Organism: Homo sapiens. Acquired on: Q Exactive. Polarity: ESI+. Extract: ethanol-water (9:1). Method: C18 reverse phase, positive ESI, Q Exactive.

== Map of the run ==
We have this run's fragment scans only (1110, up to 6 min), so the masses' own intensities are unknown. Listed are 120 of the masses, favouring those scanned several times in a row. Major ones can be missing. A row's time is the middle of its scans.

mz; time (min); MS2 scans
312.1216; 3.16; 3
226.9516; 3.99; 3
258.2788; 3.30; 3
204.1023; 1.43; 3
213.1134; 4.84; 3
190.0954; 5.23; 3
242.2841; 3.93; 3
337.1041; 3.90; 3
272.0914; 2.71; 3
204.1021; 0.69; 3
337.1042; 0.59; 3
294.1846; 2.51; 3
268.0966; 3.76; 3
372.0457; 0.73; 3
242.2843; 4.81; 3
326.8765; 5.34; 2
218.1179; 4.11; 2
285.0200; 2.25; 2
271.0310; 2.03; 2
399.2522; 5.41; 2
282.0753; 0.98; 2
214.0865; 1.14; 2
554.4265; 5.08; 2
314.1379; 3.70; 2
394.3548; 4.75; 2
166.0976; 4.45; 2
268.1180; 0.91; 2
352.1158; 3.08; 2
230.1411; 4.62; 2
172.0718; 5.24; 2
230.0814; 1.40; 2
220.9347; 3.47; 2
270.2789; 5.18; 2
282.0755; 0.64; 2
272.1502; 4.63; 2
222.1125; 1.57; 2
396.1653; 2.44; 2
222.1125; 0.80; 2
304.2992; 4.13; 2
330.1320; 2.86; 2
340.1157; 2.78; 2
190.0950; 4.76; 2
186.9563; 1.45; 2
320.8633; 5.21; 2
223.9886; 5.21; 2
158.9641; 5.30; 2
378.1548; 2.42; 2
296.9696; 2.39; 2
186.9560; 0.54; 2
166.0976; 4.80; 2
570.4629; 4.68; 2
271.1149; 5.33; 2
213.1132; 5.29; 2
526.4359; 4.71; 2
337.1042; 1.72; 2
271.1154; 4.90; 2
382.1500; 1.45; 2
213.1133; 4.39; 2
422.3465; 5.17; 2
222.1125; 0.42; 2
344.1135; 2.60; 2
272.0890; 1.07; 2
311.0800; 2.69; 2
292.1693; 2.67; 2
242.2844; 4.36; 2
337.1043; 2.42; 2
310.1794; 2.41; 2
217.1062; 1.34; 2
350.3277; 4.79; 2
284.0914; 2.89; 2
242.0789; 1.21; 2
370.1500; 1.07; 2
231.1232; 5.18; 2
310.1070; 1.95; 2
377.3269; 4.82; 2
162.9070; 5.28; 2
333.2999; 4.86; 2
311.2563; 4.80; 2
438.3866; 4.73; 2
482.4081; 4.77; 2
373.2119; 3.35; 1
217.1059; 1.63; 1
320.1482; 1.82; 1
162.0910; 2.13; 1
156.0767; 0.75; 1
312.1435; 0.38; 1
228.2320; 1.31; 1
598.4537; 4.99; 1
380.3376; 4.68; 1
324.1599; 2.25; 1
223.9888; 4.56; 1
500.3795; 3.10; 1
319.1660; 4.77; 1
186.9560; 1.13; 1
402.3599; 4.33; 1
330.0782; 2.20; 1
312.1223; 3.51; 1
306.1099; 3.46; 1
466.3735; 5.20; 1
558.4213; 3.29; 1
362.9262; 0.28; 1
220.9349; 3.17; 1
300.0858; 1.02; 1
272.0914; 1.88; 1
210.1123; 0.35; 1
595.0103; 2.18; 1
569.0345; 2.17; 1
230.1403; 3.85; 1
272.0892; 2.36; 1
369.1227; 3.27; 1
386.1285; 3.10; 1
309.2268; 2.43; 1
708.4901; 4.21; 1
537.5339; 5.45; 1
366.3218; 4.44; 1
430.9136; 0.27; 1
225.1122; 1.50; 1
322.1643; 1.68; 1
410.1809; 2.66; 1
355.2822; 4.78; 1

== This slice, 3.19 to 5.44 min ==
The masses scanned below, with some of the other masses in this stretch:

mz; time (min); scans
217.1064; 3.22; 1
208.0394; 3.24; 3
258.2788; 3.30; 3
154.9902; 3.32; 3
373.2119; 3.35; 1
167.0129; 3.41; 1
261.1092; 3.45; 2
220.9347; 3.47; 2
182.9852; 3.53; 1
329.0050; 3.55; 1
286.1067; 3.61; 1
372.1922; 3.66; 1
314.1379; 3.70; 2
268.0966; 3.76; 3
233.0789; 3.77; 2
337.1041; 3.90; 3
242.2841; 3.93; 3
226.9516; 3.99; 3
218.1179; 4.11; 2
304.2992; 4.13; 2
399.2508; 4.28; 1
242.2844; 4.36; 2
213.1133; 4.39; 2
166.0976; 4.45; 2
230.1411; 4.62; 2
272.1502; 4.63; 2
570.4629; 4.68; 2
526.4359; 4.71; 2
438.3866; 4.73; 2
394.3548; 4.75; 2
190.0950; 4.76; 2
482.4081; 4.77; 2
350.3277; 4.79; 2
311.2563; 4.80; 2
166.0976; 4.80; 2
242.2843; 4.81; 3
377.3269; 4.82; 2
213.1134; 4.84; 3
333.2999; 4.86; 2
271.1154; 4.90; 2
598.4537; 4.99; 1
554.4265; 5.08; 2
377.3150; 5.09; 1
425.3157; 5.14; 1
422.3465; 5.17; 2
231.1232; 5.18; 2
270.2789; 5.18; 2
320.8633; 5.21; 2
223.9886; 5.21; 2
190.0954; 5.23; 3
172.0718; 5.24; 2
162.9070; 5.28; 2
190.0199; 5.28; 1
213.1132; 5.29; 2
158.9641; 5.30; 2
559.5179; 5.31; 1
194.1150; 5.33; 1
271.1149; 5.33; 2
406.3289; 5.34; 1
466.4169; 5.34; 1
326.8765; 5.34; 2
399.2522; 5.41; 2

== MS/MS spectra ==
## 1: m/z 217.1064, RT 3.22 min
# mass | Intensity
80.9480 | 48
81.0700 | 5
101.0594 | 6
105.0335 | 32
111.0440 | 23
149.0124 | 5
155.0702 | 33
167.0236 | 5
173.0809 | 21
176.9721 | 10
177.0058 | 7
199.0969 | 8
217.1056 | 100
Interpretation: Ion formula probably C10H17O5+. This spectrum alone may not be enough to confirm it.
Annotated peaks:
  81.0700 = C6H9+
  101.0594 = C5H9O2+
  105.0335 = C7H5O+
  111.0440 = C6H7O2+
  155.0702 = C8H11O3+ (loss of C2H6O2)
  173.0809 = C8H13O4+ (loss of C2H4O)
  199.0969 = C10H15O4+ (loss of H2O)
  217.1056 = C10H17O5+ (precursor)
Structure candidates, most likely first:
  Lactone G (AA-DEG), O=C1CCCCC(=O)OCCOCCO1 as [M+H]+: 13%
  bis(2-hydroxyethyl) hexanedioate, O=C(CCCCC(=O)OCCO)OCCO as [M+H-H2O]+: 13%
  6-[2-(2-hydroxyethoxy)ethoxy]-6-oxohexanoic acid, O=C(O)CCCCC(=O)OCCOCCO as [M+H-H2O]+: 6%
  none of these: 68%

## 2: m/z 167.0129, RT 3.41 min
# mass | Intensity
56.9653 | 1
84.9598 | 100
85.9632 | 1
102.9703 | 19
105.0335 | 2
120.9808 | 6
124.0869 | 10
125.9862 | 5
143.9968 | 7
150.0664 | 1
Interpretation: Likely inorganic or metal-containing ion.

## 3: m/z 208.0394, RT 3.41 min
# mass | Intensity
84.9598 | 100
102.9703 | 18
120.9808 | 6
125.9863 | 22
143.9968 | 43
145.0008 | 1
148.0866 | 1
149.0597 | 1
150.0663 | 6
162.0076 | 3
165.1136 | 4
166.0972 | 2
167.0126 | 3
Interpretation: Likely calcium adduct ion: CaC7H10N3O2+.

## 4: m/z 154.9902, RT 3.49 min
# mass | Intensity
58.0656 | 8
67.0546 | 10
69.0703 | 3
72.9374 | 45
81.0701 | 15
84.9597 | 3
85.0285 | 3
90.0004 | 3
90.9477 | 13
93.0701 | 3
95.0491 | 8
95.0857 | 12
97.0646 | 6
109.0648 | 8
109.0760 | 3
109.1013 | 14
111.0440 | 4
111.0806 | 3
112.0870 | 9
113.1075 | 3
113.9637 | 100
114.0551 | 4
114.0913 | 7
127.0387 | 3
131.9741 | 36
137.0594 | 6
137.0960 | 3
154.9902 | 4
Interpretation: Likely iron adduct ion: FeC4H7N2O+.

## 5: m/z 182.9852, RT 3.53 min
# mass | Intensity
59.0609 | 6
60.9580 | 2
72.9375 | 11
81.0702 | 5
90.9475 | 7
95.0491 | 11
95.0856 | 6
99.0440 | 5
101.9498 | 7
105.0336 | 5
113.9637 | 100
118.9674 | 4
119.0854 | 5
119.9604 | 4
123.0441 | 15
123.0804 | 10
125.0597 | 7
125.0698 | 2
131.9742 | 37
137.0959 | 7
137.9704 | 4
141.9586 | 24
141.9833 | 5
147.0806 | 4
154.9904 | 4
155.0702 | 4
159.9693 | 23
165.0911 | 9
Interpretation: Likely iron adduct ion: FeC5H7N2O2+. This scan alone may not settle the call.

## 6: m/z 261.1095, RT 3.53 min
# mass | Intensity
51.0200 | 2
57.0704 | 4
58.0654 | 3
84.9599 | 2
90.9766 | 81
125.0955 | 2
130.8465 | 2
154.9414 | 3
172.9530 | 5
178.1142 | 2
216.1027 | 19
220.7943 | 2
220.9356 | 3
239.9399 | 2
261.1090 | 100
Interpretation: Composition C13H18NaO4+; not identified further. Another ion of the same compound would help confirm this.

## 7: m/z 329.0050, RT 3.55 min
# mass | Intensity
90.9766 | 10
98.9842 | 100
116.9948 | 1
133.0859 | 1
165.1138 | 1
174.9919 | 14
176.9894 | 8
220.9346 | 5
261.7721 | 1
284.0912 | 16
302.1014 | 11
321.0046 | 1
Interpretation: Likely inorganic or metal-containing ion.

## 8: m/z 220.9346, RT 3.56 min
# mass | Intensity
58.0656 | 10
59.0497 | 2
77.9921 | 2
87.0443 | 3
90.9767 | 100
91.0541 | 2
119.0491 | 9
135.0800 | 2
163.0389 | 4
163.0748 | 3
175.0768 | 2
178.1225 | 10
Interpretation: Likely inorganic or metal-containing ion. This scan alone may not settle the call.

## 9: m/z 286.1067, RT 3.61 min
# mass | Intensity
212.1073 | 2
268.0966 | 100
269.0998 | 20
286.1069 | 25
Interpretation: [M+H]+ of C16H15NO4, probably Coumarin 343, O=C(O)c1cc2cc3c4c(c2oc1=O)CCCN4CCC3. Class: Coumarins and derivatives.
Annotated peaks:
  268.0966 = C16H14NO3+ (loss of H2O)
  286.1069 = C16H16NO4+ (precursor)
Structure candidates for C16H15NO4 [M+H]+, most likely first:
  Coumarin 343, O=C(O)c1cc2cc3c4c(c2oc1=O)CCCN4CCC3: 82%
  none of these: 18%

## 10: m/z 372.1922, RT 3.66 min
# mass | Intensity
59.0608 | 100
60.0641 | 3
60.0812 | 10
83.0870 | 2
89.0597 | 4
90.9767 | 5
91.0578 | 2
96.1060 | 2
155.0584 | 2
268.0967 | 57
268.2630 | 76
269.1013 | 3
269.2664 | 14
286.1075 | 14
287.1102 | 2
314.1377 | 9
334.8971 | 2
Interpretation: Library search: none. No formula scored well. Low-mass fragments fit 60.0812 C3H10N+, 59.0608 C2H7N2+.

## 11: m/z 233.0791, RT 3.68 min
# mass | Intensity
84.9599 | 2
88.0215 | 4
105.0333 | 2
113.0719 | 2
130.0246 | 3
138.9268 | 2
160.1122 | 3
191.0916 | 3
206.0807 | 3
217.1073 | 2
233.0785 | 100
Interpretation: Composition C11H14NaO4+; not identified further. Another ion of the same compound would help confirm this.

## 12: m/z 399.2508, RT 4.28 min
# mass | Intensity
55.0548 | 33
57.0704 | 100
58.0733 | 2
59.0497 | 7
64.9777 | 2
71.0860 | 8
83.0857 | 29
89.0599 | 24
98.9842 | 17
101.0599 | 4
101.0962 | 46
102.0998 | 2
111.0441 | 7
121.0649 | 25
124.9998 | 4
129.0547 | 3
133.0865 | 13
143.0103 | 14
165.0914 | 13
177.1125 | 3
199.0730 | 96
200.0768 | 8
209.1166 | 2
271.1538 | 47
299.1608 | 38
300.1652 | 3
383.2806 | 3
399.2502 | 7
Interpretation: [M+H]+ of C18H39O7P, probably Tri(butoxyethyl)phosphate, CCCCOCCOP(=O)(OCCOCCCC)OCCOCCCC. Class: Organic phosphoric acids and derivatives.
Annotated peaks:
  55.0548 = C4H7+
  57.0704 = C4H9+
  59.0497 = C3H7O+
  71.0860 = C5H11+
  83.0857 = C6H11+
  89.0599 = C4H9O2+
  98.9842 = H4O4P+
  101.0962 = C6H13O+
  111.0441 = C6H7O2+
  121.0649 = C8H9O+
  133.0865 = C6H13O3+
  143.0103 = C2H8O5P+
  165.0914 = C10H13O2+
  199.0730 = C6H16O5P+
  299.1608 = C12H28O6P+
  399.2502 = C18H40O7P+ (precursor)
Structure candidates for C18H39O7P [M+H]+, most likely first:
  Tri(butoxyethyl)phosphate, CCCCOCCOP(=O)(OCCOCCCC)OCCOCCCC: 83%
  none of these: 17%

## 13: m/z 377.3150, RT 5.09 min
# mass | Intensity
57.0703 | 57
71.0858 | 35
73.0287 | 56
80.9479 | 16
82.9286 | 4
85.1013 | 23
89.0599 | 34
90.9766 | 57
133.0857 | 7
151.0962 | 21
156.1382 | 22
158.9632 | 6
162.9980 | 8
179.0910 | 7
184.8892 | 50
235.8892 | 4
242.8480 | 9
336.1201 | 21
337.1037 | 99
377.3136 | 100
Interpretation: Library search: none. No formula scored well. Low-mass fragments fit 89.0599 C4H9O2+, 85.1013 C6H13+, 73.0287 C3H5O2+, 71.0858 C5H11+, 57.0703 C4H9+. Commonly read as 89.0599 (polyethylene glycol unit), though other structures fit.

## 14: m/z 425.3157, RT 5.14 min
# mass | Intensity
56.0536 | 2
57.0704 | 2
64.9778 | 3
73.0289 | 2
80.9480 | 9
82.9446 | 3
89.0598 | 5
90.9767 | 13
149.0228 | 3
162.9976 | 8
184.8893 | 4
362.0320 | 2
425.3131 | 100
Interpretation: Composition C25H42N2NaO2+; not identified further. Another ion of the same compound would help confirm this.

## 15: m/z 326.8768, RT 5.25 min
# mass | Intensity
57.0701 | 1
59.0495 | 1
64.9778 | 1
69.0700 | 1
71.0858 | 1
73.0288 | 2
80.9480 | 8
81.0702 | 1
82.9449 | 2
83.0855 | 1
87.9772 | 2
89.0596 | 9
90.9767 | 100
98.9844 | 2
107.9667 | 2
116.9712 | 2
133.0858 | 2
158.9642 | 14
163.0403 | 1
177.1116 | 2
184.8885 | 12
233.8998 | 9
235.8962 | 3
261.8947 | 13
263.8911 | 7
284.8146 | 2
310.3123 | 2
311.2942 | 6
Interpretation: Likely inorganic or metal-containing ion.

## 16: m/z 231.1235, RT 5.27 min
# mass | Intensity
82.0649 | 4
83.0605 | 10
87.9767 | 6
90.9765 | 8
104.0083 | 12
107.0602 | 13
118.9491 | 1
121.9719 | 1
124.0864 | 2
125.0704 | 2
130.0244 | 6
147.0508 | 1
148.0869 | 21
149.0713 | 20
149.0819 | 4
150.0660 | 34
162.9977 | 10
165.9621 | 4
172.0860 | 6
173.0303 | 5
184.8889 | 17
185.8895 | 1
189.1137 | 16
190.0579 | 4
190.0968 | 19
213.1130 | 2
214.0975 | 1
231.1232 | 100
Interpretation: Ion formula probably C12H15N4O+.
Annotated peaks:
  82.0649 = C5H8N+
  83.0605 = C4H7N2+
  107.0602 = C6H7N2+
  124.0864 = C6H10N3+
  125.0704 = C6H9N2O+
  148.0869 = C8H10N3+ (loss of C4H5NO)
  149.0713 = C8H9N2O+ (loss of C4H6N2)
  149.0819 = C7H9N4+ (loss of C5H6O)
  150.0660 = C7H8N3O+ (loss of C5H7N)
  172.0860 = C10H10N3+ (loss of C2H5NO)
  189.1137 = C10H13N4+ (loss of C2H2O)
  190.0968 = C10H12N3O+ (loss of C2H3N)
  213.1130 = C12H13N4+ (loss of H2O)
  231.1232 = C12H15N4O+ (precursor)

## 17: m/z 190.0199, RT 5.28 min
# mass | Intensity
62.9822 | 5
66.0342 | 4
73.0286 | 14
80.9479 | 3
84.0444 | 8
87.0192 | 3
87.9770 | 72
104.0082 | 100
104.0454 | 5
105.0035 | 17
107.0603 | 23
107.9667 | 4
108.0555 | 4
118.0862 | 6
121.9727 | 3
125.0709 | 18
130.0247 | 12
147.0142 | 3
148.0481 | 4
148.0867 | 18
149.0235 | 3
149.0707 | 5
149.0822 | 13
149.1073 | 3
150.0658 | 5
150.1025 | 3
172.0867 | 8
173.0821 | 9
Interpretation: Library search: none. No formula scored well.

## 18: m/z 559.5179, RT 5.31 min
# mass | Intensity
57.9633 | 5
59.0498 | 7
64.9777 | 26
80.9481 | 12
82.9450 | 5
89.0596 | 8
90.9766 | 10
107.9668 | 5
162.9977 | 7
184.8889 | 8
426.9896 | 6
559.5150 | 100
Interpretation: Likely inorganic or metal-containing ion.

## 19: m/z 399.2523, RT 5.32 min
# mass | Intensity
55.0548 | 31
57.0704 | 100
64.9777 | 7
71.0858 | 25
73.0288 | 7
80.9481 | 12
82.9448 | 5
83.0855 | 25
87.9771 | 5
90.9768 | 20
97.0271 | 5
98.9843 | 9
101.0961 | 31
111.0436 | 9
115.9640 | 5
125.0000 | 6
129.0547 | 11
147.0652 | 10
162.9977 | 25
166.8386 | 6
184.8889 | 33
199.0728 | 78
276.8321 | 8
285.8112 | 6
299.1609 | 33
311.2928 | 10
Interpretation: [M+H]+ of C18H39O7P, probably Tri(butoxyethyl)phosphate, CCCCOCCOP(=O)(OCCOCCCC)OCCOCCCC. Class: Organic phosphoric acids and derivatives.
Annotated peaks:
  55.0548 = C4H7+
  57.0704 = C4H9+
  71.0858 = C5H11+
  73.0288 = C3H5O2+
  83.0855 = C6H11+
  98.9843 = H4O4P+
  101.0961 = C6H13O+
  111.0436 = C6H7O2+
  125.0000 = C2H6O4P+
  129.0547 = C6H9O3+
  147.0652 = C6H11O4+
  199.0728 = C6H16O5P+
  299.1609 = C12H28O6P+
Structure candidates for C18H39O7P [M+H]+, most likely first:
  Tri(butoxyethyl)phosphate, CCCCOCCOP(=O)(OCCOCCCC)OCCOCCCC: 90%
  none of these: 10%

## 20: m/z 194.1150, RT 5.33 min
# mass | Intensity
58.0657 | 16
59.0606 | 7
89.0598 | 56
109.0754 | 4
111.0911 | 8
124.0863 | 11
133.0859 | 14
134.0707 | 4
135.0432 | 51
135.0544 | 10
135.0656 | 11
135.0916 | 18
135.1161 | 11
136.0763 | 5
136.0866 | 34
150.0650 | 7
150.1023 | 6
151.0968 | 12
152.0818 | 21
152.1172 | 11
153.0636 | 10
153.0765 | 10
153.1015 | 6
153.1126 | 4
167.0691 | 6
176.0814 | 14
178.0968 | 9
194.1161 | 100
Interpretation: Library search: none. No formula scored well. Low-mass fragments fit 150.1023 C8H12N3+, 136.0866 C7H10N3+, 136.0763 C8H10NO+, 135.1161 C10H15+, 135.0916 C8H11N2+, 134.0707 C7H8N3+, 124.0863 C6H10N3+, 89.0598 C4H9O2+, 59.0606 C2H7N2+, 58.0657 C3H8N+. Commonly read as 89.0598 (polyethylene glycol unit), though other structures fit.

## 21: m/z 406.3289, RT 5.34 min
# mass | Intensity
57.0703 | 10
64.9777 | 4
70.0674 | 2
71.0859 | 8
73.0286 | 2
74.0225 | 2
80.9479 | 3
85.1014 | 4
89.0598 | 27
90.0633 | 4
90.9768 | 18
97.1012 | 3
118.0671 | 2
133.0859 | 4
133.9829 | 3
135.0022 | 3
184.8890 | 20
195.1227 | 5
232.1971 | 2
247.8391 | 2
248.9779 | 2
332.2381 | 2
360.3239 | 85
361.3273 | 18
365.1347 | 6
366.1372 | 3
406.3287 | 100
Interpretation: Ion formula probably C23H45NNaO3+. Another ion of the same compound would help confirm this.
Annotated peaks:
  57.0703 = C4H9+
  71.0859 = C5H11+
  85.1014 = C6H13+
  360.3239 = C22H43NNaO+ (loss of CH2O2)
  406.3287 = C23H45NNaO3+ (precursor)

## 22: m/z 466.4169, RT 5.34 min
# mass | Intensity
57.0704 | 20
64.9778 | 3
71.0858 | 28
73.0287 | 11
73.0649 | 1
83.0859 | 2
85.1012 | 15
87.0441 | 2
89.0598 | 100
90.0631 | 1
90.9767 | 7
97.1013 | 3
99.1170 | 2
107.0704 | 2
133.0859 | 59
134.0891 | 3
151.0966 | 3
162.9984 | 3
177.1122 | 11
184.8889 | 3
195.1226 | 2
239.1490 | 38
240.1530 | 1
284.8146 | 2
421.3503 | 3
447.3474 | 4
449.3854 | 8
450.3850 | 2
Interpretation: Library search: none. No formula scored well. Low-mass fragments fit 89.0598 C4H9O2+, 85.1012 C6H13+, 73.0287 C3H5O2+, 71.0858 C5H11+, 57.0704 C4H9+. Commonly read as 89.0598 (polyethylene glycol unit), though other structures fit.

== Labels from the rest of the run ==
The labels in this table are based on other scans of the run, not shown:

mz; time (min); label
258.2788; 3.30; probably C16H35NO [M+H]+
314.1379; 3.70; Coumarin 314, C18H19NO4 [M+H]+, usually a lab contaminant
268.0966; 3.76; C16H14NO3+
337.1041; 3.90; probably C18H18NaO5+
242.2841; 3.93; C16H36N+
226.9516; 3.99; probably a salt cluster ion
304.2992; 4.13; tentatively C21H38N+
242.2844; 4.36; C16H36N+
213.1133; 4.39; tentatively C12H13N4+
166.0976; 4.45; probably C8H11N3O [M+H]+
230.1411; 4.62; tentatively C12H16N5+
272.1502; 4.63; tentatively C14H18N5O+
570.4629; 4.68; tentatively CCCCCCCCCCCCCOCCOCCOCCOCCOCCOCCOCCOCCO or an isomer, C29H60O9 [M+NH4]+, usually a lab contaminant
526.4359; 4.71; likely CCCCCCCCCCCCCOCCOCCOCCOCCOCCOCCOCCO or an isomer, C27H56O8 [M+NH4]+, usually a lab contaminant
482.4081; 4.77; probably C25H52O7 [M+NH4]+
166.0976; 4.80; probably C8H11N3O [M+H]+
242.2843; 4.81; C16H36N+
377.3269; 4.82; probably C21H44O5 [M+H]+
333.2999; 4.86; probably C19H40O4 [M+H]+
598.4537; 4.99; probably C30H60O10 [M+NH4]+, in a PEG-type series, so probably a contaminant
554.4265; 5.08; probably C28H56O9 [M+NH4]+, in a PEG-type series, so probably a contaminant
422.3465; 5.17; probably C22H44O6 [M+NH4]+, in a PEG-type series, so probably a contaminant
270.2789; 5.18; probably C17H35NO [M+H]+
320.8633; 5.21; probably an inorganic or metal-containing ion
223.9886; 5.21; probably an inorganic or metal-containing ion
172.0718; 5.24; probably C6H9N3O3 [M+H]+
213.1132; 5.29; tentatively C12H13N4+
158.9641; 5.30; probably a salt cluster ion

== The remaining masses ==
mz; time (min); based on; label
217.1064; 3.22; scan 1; tentatively C10H17O5+
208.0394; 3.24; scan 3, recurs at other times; probably a calcium adduct ion (perhaps background, or a peak's tail)
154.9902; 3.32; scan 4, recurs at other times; probably an iron adduct ion (perhaps background, or a peak's tail)
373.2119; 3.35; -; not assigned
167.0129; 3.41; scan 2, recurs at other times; probably an inorganic or metal-containing ion (perhaps background, or a peak's tail)
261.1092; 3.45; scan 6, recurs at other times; probably C13H18NaO4+ (perhaps background, or a peak's tail)
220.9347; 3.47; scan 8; probably an inorganic or metal-containing ion
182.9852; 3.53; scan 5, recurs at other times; probably an iron adduct ion (perhaps background, or a peak's tail)
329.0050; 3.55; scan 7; probably an inorganic or metal-containing ion
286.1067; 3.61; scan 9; likely Coumarin 343, C16H15NO4 [M+H]+, usually a lab contaminant
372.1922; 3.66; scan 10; not assigned
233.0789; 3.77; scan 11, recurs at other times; probably C11H14NaO4+ (perhaps background, or a peak's tail)
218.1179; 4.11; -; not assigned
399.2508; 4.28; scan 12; likely Tri(butoxyethyl)phosphate, C18H39O7P [M+H]+, usually a lab contaminant
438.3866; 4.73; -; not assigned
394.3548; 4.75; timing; probably [M+NH4]+ of the molecule that gives 377.3269 (C21H44O5)
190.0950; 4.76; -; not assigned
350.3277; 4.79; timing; probably [M+NH4]+ of the molecule that gives 333.2999 (C19H40O4)
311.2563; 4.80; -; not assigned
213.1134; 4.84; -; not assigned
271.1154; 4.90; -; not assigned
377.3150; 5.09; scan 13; not assigned
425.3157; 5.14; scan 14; probably C25H42N2NaO2+
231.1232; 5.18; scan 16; tentatively C12H15N4O+
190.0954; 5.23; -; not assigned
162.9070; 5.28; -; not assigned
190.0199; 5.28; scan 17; not assigned
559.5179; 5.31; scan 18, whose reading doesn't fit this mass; not assigned
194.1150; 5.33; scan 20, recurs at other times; not assigned (perhaps background, or a peak's tail)
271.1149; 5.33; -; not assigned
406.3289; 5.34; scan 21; tentatively C23H45NNaO3+
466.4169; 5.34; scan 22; not assigned
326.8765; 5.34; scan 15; probably an inorganic or metal-containing ion
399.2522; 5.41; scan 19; likely Tri(butoxyethyl)phosphate, C18H39O7P [M+H]+, usually a lab contaminant

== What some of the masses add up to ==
- At 4.82 min, 2 masses probably come from one molecule, C21H44O5: 377.3269 [M+H]+ and 394.3548 [M+NH4]+.
- At 4.86 min, 2 masses probably come from one molecule, C19H40O4: 333.2999 [M+H]+ and 350.3277 [M+NH4]+.